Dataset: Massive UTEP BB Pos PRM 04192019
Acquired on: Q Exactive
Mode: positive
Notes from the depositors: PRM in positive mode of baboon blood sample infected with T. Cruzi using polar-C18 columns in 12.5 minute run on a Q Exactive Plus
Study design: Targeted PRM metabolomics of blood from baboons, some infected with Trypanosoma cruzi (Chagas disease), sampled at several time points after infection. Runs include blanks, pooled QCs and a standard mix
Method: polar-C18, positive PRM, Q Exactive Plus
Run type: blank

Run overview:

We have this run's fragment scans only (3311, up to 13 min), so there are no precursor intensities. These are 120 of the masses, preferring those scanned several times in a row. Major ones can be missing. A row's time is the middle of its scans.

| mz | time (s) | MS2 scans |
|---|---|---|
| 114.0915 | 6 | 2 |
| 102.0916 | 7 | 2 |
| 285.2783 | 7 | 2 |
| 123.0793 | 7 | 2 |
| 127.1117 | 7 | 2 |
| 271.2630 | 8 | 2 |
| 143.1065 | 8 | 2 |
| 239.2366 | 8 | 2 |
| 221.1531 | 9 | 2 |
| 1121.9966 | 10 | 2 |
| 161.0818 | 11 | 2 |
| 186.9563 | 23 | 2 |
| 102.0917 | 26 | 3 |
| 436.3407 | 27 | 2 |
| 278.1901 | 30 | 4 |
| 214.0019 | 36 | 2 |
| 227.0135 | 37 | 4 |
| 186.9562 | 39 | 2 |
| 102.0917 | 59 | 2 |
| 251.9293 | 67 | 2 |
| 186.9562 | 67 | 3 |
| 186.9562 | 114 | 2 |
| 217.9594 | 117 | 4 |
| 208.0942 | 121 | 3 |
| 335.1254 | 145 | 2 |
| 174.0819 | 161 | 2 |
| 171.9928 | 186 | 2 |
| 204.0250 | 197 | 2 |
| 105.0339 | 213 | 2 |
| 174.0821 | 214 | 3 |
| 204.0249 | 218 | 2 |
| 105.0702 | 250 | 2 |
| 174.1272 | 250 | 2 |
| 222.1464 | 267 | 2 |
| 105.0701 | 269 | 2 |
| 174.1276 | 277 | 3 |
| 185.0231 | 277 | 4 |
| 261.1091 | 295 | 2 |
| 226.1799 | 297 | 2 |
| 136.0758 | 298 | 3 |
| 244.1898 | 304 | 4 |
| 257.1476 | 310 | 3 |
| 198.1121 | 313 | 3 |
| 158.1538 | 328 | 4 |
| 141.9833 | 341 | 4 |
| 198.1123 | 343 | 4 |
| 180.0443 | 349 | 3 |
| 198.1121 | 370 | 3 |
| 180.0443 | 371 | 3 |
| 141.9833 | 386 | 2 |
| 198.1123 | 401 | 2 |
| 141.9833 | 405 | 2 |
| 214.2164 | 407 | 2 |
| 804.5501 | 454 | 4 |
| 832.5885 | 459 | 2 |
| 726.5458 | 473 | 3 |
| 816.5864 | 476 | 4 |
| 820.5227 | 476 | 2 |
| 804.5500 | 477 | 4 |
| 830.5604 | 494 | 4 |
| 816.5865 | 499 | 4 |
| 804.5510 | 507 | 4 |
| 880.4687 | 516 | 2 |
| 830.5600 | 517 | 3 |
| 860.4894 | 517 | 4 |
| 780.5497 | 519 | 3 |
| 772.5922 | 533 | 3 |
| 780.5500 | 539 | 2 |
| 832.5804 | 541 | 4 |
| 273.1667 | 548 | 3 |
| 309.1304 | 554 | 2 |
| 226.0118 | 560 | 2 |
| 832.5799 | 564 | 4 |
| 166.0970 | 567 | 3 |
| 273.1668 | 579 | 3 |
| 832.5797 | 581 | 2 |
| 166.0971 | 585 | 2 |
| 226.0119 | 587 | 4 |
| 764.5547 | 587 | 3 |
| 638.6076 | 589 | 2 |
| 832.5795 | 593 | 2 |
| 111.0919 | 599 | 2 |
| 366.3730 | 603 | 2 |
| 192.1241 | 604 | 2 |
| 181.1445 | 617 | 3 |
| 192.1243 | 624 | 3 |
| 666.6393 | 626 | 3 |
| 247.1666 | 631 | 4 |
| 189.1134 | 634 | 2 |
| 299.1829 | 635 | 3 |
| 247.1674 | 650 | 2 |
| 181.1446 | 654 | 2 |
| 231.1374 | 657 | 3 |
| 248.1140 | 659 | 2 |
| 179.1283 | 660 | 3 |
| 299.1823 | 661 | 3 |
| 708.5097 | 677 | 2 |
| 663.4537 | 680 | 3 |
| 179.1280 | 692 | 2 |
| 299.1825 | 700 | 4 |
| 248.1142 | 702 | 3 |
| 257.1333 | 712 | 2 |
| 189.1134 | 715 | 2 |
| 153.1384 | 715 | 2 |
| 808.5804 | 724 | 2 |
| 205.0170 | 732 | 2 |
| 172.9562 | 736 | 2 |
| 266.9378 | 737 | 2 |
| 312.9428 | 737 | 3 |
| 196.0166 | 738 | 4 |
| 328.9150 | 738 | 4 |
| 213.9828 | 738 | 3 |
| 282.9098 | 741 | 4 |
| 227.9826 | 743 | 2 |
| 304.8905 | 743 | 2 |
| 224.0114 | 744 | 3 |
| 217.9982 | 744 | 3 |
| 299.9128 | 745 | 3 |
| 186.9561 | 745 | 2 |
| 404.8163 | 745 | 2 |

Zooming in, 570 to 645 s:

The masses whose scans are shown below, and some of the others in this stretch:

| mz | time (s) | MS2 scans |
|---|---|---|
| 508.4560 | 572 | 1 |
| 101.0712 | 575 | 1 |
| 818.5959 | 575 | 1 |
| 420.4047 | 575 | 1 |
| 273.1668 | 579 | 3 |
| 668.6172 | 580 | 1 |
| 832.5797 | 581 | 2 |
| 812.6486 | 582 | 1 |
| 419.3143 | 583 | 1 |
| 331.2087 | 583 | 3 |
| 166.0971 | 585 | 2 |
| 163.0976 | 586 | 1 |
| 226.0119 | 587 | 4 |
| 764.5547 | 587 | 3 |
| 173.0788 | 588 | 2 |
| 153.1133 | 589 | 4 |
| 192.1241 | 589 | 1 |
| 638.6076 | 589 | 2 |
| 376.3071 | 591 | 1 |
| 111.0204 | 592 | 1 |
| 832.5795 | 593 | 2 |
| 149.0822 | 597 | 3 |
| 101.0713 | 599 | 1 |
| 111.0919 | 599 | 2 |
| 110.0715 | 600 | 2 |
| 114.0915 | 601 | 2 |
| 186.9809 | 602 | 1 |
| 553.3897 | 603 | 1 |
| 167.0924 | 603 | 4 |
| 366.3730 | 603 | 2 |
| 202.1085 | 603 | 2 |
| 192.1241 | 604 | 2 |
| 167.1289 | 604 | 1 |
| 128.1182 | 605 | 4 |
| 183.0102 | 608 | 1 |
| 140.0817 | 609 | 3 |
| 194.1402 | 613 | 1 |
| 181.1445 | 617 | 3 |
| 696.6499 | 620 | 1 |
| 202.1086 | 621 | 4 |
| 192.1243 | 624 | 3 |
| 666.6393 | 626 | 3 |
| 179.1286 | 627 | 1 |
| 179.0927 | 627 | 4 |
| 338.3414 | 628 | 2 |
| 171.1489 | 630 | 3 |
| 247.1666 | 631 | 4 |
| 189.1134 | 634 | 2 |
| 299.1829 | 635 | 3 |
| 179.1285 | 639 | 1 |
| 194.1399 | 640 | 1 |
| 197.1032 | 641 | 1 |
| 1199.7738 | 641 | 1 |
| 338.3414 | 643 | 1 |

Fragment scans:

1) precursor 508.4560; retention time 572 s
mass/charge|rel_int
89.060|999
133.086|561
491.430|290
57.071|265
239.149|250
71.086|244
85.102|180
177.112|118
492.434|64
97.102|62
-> Ion C28H62NO6+, likely [M+NH4]+ of C28H58O6; structure open. Confidence 0.91.
Structure candidates for C28H58O6 [M+NH4]+, most likely first: 2-[2-[2-[2-(2-octadecoxyethoxy)ethoxy]ethoxy]ethoxy]ethanol, CCCCCCCCCCCCCCCCCCOCCOCCOCCOCCOCCO, p=0.49 | other, p=0.51
Peak assignments: 57.071: C4H9+ | 71.086: C5H11+ | 85.102: C6H13+ | 97.102: C7H13+ | 239.149: C10H23O6+ | 491.430: C28H59O6+ loss of NH3

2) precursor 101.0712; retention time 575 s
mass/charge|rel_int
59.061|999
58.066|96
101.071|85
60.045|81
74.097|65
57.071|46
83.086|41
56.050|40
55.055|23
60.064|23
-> Ion C4H9N2O+, likely [M+H]+ of C4H8N2O; structure open. Confidence 0.91.
Structure candidates for C4H8N2O [M+H]+, most likely first: CC(=O)N(C)C=N (in silico), p=0.20 | other, p=0.80
Peak assignments: 56.050: C3H6N+ loss of CH3NO | 58.066: C3H8N+ loss of HNCO | 59.061: C2H7N2+ loss of C2H2O | 60.045: C2H6NO+ loss of C2H3N | 101.071: C4H9N2O+ precursor

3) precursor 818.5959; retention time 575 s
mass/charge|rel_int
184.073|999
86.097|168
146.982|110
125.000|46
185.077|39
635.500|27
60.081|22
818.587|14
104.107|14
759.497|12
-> A weak lead: PC 36:2;O2, C44H84NO10P, [M+H]+. Confidence 0.62.
Peak assignments: 86.097: C5H12N+ | 125.000: C2H6O4P+ | 184.073: C5H15NO4P+ | 818.587: C44H85NO10P+ precursor

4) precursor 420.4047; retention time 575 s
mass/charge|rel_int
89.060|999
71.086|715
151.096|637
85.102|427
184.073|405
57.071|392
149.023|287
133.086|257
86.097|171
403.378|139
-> Mass differences fit NH3 to 403.378. Small ions: 89.060 C4H9O2+, 86.097 C5H12N+, 85.102 C6H13+, 71.086 C5H11+, 57.071 C4H9+. Often a marker: 89.060 (polyethylene glycol unit); isomers are possible.

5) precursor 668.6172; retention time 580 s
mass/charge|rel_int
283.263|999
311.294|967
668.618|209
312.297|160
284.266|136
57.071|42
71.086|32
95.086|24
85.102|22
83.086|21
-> Tentative composition C41H82NO5+.
Peak assignments: 57.071: C4H9+ | 283.263: C18H35O2+ | 311.294: C20H39O2+ | 668.618: C41H82NO5+ precursor

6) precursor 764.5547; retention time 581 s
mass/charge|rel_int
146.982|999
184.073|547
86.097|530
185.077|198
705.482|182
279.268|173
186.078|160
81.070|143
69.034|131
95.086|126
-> A weak lead: PC O-34:3, C42H80NO7P, [M+Na]+. Confidence 0.85.
Peak assignments: 69.034: C4H5O+ | 81.070: C6H9+ | 86.097: C5H12N+ | 95.086: C7H11+ | 146.982: C2H5NaO4P+ | 705.482: C39H71NaO7P+ loss of C3H9N

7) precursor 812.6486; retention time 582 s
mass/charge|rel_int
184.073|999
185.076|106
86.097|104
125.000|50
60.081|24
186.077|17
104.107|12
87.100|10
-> Tentative composition C47H91NO7P+. Confidence 0.83.
Peak assignments: 86.097: C5H12N+ | 125.000: C2H6O4P+ | 184.073: C5H15NO4P+

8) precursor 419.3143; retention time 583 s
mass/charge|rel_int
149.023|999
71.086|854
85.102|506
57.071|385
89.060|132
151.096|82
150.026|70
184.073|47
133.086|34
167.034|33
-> Candidate ion formulas, none certain: C26H43O4+ 0.74. Assuming C26H43O4+: peaks explained: 151.096 C6H15O4+, 149.023 C8H5O3+, 85.102 C6H13+, 71.086 C5H11+, 57.071 C4H9+. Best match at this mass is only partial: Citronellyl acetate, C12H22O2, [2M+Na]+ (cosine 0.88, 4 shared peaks). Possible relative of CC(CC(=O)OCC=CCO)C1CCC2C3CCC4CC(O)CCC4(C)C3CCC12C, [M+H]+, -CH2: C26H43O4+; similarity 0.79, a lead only.

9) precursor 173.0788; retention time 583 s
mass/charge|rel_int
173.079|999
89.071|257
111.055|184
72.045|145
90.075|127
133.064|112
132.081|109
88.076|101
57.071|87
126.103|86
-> Small ions: 111.055 C5H7N2O+, 57.071 C4H9+.

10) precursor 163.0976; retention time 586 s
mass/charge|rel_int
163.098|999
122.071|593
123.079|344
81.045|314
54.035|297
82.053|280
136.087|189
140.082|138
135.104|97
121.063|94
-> Ion formula C8H11N4+; adduct and structure open. Confidence 1.00.
Peak assignments: 54.035: C3H4N+ loss of C5H7N3 | 81.045: C4H5N2+ loss of C4H6N2 | 121.063: C6H7N3+• | 122.071: C6H8N3+ loss of C2H3N | 123.079: C6H9N3+• | 136.087: C7H10N3+ loss of HCN | 163.098: C8H11N4+ precursor

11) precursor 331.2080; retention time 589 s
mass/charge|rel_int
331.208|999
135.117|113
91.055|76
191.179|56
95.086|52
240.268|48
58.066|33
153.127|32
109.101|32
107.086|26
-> Small ions: 135.117 C10H15+, 109.101 C8H13+, 107.086 C8H11+, 95.086 C7H11+, 91.055 C7H7+, 58.066 C3H8N+. Often a marker: 91.055 (benzyl or tropylium); isomers are possible.

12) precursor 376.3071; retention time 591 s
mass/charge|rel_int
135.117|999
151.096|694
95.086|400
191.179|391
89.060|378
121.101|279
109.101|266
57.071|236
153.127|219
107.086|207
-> Ion C20H42NO5+, likely [M+NH4]+ of C20H38O5; structure open. Confidence 0.86.
Peak assignments: 57.071: C4H9+ | 95.086: C7H11+ | 107.086: C8H11+ | 109.101: C8H13+ | 121.101: C9H13+ | 135.117: C10H15+ | 151.096: C6H15O4+ | 153.127: C10H17O+ | 191.179: C14H23+

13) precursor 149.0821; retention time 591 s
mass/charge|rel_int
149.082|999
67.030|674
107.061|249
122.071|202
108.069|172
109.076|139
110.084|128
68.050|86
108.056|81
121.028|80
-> Ion formula C7H9N4+; adduct and structure open. Confidence 1.00.
Peak assignments: 67.030: C3H3N2+ loss of C4H6N2 | 68.050: C4H6N+ loss of C3H3N3 | 107.061: C6H7N2+ loss of CH2N2 | 108.056: C5H6N3+ loss of C2H3N | 108.069: C6H8N2+• | 109.076: C6H9N2+ loss of CN2 | 122.071: C6H8N3+ loss of HCN | 149.082: C7H9N4+ precursor

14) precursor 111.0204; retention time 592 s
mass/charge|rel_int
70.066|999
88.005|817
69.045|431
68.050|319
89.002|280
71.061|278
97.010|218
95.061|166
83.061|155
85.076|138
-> Unassigned.

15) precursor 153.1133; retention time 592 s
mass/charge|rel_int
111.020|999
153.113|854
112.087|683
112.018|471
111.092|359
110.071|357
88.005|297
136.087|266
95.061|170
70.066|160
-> Ion formula C7H13N4+; adduct and structure open. This scan alone may not settle the call. Confidence 0.98.
Peak assignments: 70.066: C4H8N+ loss of C3H5N3 | 95.061: C5H7N2+ loss of C2H6N2 | 110.071: C5H8N3+ loss of C2H5N | 111.092: C6H11N2+ loss of CH2N2 | 112.087: C5H10N3+ loss of C2H3N | 136.087: C7H10N3+ loss of NH3 | 153.113: C7H13N4+ precursor

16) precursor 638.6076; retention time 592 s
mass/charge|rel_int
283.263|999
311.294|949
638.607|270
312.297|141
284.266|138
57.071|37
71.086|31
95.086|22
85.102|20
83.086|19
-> Ion formula C40H80NO4+; adduct and structure open. Confidence 0.95.
Peak assignments: 283.263: C18H35O2+ | 311.294: C20H39O2+ | 638.607: C40H80NO4+ precursor

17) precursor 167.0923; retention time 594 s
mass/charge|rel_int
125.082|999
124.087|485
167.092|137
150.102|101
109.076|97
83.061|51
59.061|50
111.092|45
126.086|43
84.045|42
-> Ion C7H11N4O+, likely [M+H]+ of C7H10N4O; structure open. Confidence 0.93.
Structure candidates for C7H10N4O [M+H]+, most likely first: CC(=O)Nc1nc(C)nc(C)n1 (in silico), p=0.06 | CC(=O)Nc1nnc(C)c(C)n1 (in silico), p=0.05 | N-[6-(methylamino)pyrimidin-4-yl]acetamide, CNc1cc(NC(C)=O)ncn1, p=0.04 | other, p=0.85
Peak assignments: 59.061: C2H7N2+ loss of C5H4N2O | 83.061: C4H7N2+ loss of C3H4N2O | 84.045: C4H6NO+ loss of C3H5N3 | 109.076: C6H9N2+ loss of CH2N2O | 111.092: C6H11N2+ loss of CN2O | 124.087: C6H10N3+ loss of HNCO | 125.082: C5H9N4+ loss of C2H2O | 167.092: C7H11N4O+ precursor

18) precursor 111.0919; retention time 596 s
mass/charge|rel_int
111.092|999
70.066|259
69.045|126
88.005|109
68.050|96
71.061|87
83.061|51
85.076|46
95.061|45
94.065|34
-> Ion formula C6H11N2+; adduct and structure open. Confidence 1.00.
Peak assignments: 68.050: C4H6N+ loss of C2H5N | 69.045: C3H5N2+ loss of C3H6 | 70.066: C4H8N+ loss of C2H3N | 71.061: C3H7N2+ loss of C3H4 | 83.061: C4H7N2+ loss of C2H4 | 85.076: C4H9N2+ loss of C2H2 | 94.065: C6H8N+ loss of NH3 | 95.061: C5H7N2+ loss of CH4 | 111.092: C6H11N2+ precursor

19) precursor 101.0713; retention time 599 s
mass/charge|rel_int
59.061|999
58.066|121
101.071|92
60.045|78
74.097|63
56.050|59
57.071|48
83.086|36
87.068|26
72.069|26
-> Ion C4H9N2O+, likely [M+H]+ of C4H8N2O; structure open. Confidence 0.80.
Peak assignments: 56.050: C3H6N+ loss of CH3NO | 58.066: C3H8N+ loss of HNCO | 59.061: C2H7N2+ loss of C2H2O | 60.045: C2H6NO+ loss of C2H3N | 101.071: C4H9N2O+ precursor

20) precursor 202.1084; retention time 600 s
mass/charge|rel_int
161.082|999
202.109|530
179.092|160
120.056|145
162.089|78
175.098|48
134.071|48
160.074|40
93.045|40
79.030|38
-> Ion formula C10H12N5+; adduct and structure open. Confidence 0.99.
Peak assignments: 120.056: C6H6N3+ loss of C4H6N2 | 134.071: C7H8N3+ loss of C3H4N2 | 161.082: C8H9N4+ loss of C2H3N | 175.098: C9H11N4+ loss of HCN | 202.109: C10H12N5+ precursor

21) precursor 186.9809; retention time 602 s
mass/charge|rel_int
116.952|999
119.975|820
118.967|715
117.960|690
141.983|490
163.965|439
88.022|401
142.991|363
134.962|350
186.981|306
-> Likely inorganic or metal-containing ion. Confidence 0.80.

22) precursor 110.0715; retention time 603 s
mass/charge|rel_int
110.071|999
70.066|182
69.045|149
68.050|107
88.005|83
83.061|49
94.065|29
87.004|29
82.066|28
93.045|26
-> Ion formula C5H8N3+; adduct and structure open. Confidence 1.00.
Peak assignments: 68.050: C4H6N+ loss of CH2N2 | 69.045: C3H5N2+ loss of C2H3N | 70.066: C4H8N+ loss of CN2 | 83.061: C4H7N2+ loss of HCN | 93.045: C5H5N2+ loss of NH3 | 110.071: C5H8N3+ precursor

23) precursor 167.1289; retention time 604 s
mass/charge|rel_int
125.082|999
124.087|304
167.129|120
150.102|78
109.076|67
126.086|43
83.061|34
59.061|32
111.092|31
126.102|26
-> Ion formula C8H15N4+; adduct and structure open. Confidence 1.00.
Peak assignments: 109.076: C6H9N2+ loss of C2H6N2 | 124.087: C6H10N3+ loss of C2H5N | 125.082: C5H9N4+ loss of C3H6 | 150.102: C8H12N3+ loss of NH3 | 167.129: C8H15N4+ precursor

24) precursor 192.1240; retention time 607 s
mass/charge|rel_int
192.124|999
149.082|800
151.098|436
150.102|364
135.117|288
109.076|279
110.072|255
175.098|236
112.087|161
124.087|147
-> Ion formula C9H14N5+; adduct and structure open. Confidence 0.98.
Peak assignments: 109.076: C6H9N2+ loss of C3H5N3 | 110.072: C5H8N3+ loss of C4H6N2 | 112.087: C5H10N3+ loss of C4H4N2 | 124.087: C6H10N3+ loss of C3H4N2 | 149.082: C7H9N4+ loss of C2H5N | 150.102: C8H12N3+ loss of CH2N2 | 151.098: C7H11N4+ loss of C2H3N | 175.098: C9H11N4+ loss of NH3 | 192.124: C9H14N5+ precursor

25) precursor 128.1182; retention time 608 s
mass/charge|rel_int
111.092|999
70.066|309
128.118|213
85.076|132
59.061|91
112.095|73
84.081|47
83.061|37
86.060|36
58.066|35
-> Ion formula C6H14N3+; adduct and structure open. Confidence 1.00.
Structure candidates for C6H13N3 [M+H]+, most likely first: 2-(2-methyl-4,5-dihydroimidazol-1-yl)ethanamine, CC1=NCCN1CCN, p=0.10 | other, p=0.90
Peak assignments: 59.061: C2H7N2+ loss of C4H7N | 70.066: C4H8N+ loss of C2H6N2 | 84.081: C5H10N+ loss of CH4N2 | 85.076: C4H9N2+ loss of C2H5N | 111.092: C6H11N2+ loss of NH3 | 128.118: C6H14N3+ precursor

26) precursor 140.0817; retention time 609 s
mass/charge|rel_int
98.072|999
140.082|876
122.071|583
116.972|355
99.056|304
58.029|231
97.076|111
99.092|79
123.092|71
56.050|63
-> Ion formula C6H10N3O+; adduct and structure open. Confidence 0.99.
Peak assignments: 56.050: C3H6N+ loss of C3H4N2O | 58.029: C2H4NO+ loss of C4H6N2 | 97.076: C5H9N2+ loss of HNCO | 98.072: C4H8N3+ loss of C2H2O | 99.056: C4H7N2O+ loss of C2H3N | 122.071: C6H8N3+ loss of H2O | 140.082: C6H10N3O+ precursor

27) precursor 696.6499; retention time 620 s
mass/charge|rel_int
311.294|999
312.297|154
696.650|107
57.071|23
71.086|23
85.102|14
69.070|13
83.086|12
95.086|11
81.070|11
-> Candidate ion formulas, none certain: C43H86NO5+ 0.84. Top candidate: [M+NH4]+ of C43H82O5.

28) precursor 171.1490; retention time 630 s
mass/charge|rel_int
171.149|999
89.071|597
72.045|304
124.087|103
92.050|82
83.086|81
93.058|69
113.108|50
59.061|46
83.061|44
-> Ion C9H19N2O+, likely [M+H]+ of C9H18N2O; structure open. Confidence 0.96.
Structure candidates for C9H18N2O [M+H]+, most likely first: 3-Cyclohexyl-1,1-dimethylurea, CN(C)C(=O)NC1CCCCC1, p=0.16 | other, p=0.84
Peak assignments: 59.061: C2H7N2+ loss of C7H12O | 72.045: C3H6NO+ loss of C6H13N | 83.061: C4H7N2+ loss of C5H12O | 83.086: C6H11+ loss of C3H8N2O | 89.071: C3H9N2O+ loss of C6H10 | 92.050: C6H6N+ | 93.058: C6H7N+• | 113.108: C6H13N2+ loss of C3H6O | 171.149: C9H19N2O+ precursor

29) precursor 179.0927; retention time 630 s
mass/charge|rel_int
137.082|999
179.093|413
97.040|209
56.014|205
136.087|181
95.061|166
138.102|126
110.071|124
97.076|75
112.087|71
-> Ion formula C8H11N4O+; adduct and structure open. Confidence 0.97.
Structure candidates for C8H10N4O [M+H]+, most likely first: 5-methyl-3-[(5-methylpyrazol-1-yl)methyl]-1,2,4-oxadiazole, Cc1nc(Cn2nccc2C)no1, p=0.15 | 5-methyl-3-[(3-methylpyrazol-1-yl)methyl]-1,2,4-oxadiazole, Cc1ccn(Cc2noc(C)n2)n1, p=0.05 | other, p=0.80
Peak assignments: 56.014: C2H2NO+ loss of C6H9N3 | 95.061: C5H7N2+ loss of C3H4N2O | 97.040: C4H5N2O+ loss of C4H6N2 | 97.076: C5H9N2+ loss of C3H2N2O | 110.071: C5H8N3+ loss of C3H3NO | 112.087: C5H10N3+ loss of C3HNO | 136.087: C7H10N3+ loss of HNCO | 137.082: C6H9N4+ loss of C2H2O | 179.093: C8H11N4O+ precursor

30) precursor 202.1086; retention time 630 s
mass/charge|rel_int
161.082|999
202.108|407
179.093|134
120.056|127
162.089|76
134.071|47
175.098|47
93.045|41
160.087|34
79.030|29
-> Ion formula C10H12N5+; adduct and structure open. Confidence 0.99.
Peak assignments: 93.045: C5H5N2+ loss of C5H7N3 | 120.056: C6H6N3+ loss of C4H6N2 | 134.071: C7H8N3+ loss of C3H4N2 | 161.082: C8H9N4+ loss of C2H3N | 175.098: C9H11N4+ loss of HCN | 202.108: C10H12N5+ precursor

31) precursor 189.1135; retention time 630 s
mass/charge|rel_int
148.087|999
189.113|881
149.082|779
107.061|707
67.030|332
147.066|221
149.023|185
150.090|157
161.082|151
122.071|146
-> Ion formula C10H13N4+; adduct and structure open. Confidence 0.97.
Peak assignments: 67.030: C3H3N2+ loss of C7H10N2 | 107.061: C6H7N2+ loss of C4H6N2 | 122.071: C6H8N3+ loss of C4H5N | 147.066: C7H7N4+ loss of C3H6 | 148.087: C8H10N3+ loss of C2H3N | 149.082: C7H9N4+ loss of C3H4 | 150.090: C7H10N4+• | 161.082: C8H9N4+ loss of C2H4 | 189.113: C10H13N4+ precursor

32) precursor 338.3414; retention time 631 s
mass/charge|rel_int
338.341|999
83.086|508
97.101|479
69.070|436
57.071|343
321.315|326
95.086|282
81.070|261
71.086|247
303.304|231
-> Lipid FA 22:1 amide (C22H43NO, [M+H]+), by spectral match.
Peak assignments: 57.071: C4H9+ | 69.070: C5H9+ | 71.086: C5H11+ | 81.070: C6H9+ | 83.086: C6H11+ | 95.086: C7H11+ | 97.101: C7H13+ | 303.304: C22H39+ loss of H2O + NH3 | 321.315: C22H41O+ loss of NH3 | 338.341: C22H44NO+ precursor

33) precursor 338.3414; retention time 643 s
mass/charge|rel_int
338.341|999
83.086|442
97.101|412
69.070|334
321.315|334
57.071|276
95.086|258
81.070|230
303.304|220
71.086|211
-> Ion C22H44NO+, likely [M+H]+ of C22H43NO; structure open. Confidence 0.95. Class: Fatty Acyls.
Peak assignments: 57.071: C4H9+ | 69.070: C5H9+ | 71.086: C5H11+ | 81.070: C6H9+ | 83.086: C6H11+ | 95.086: C7H11+ | 97.101: C7H13+ | 303.304: C22H39+ loss of H2O + NH3 | 321.315: C22H41O+ loss of NH3 | 338.341: C22H44NO+ precursor

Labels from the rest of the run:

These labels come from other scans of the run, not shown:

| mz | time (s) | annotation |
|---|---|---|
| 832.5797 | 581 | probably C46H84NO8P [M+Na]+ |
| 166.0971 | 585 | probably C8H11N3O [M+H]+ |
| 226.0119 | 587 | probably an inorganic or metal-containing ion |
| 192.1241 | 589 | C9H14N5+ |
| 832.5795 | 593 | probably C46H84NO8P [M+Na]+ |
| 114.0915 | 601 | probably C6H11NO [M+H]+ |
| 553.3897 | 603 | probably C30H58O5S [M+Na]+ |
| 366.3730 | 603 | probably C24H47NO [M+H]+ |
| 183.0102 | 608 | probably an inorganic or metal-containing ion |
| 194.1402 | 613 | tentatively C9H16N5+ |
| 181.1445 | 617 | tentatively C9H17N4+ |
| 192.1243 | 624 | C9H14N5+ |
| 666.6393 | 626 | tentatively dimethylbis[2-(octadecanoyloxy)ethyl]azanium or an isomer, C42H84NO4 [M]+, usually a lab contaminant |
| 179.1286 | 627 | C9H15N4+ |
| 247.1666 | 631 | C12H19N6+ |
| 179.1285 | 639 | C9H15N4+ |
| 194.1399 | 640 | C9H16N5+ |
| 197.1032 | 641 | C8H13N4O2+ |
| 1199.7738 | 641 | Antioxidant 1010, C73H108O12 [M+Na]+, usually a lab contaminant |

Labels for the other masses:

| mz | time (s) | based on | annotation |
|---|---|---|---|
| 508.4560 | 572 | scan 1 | probably C28H58O6 [M+NH4]+ |
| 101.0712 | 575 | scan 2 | probably C4H8N2O [M+H]+ |
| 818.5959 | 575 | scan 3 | tentatively PC 36:2;O2, C44H84NO10P [M+H]+ |
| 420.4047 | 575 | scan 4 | unassigned |
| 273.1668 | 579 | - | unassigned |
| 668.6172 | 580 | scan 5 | tentatively C41H82NO5+ |
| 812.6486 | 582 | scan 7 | tentatively C47H91NO7P+ |
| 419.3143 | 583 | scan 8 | unassigned |
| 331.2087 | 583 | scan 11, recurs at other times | unassigned (perhaps background, or a peak's tail) |
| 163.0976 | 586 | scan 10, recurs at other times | C8H11N4+ (perhaps background, or a peak's tail) |
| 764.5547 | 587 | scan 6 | tentatively PC O-34:3, C42H80NO7P [M+Na]+ |
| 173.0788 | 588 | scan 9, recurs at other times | unassigned (perhaps background, or a peak's tail) |
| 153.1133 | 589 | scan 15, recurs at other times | probably C7H13N4+ (perhaps background, or a peak's tail) |
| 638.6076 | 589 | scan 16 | C40H80NO4+ |
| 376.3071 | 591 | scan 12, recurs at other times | probably C20H38O5 [M+NH4]+ (perhaps background, or a peak's tail) |
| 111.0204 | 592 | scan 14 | unassigned |
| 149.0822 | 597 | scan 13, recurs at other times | C7H9N4+ (perhaps background, or a peak's tail) |
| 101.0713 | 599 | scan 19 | probably C4H8N2O [M+H]+ |
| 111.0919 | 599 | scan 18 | C6H11N2+ |
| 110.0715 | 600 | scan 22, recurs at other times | C5H8N3+ (perhaps background, or a peak's tail) |
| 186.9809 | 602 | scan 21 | probably an inorganic or metal-containing ion |
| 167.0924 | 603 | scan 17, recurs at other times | probably C7H10N4O [M+H]+ (perhaps background, or a peak's tail) |
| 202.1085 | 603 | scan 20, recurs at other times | C10H12N5+ (perhaps background, or a peak's tail) |
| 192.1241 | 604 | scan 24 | C9H14N5+ |
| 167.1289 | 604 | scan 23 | C8H15N4+ |
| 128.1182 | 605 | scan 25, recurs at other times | C6H14N3+ (perhaps background, or a peak's tail) |
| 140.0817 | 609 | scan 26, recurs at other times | C6H10N3O+ (perhaps background, or a peak's tail) |
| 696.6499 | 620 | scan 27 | unassigned |
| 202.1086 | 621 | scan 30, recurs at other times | C10H12N5+ (perhaps background, or a peak's tail) |
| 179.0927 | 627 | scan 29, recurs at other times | C8H11N4O+ (perhaps background, or a peak's tail) |
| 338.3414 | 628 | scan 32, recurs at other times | putatively FA 22:1 amide, C22H43NO [M+H]+, usually a lab contaminant (perhaps background, or a peak's tail) |
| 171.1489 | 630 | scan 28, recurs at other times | probably C9H18N2O [M+H]+ (perhaps background, or a peak's tail) |
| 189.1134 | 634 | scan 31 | C10H13N4+ |
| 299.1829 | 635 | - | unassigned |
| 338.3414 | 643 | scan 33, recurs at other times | probably C22H43NO [M+H]+ (perhaps background, or a peak's tail) |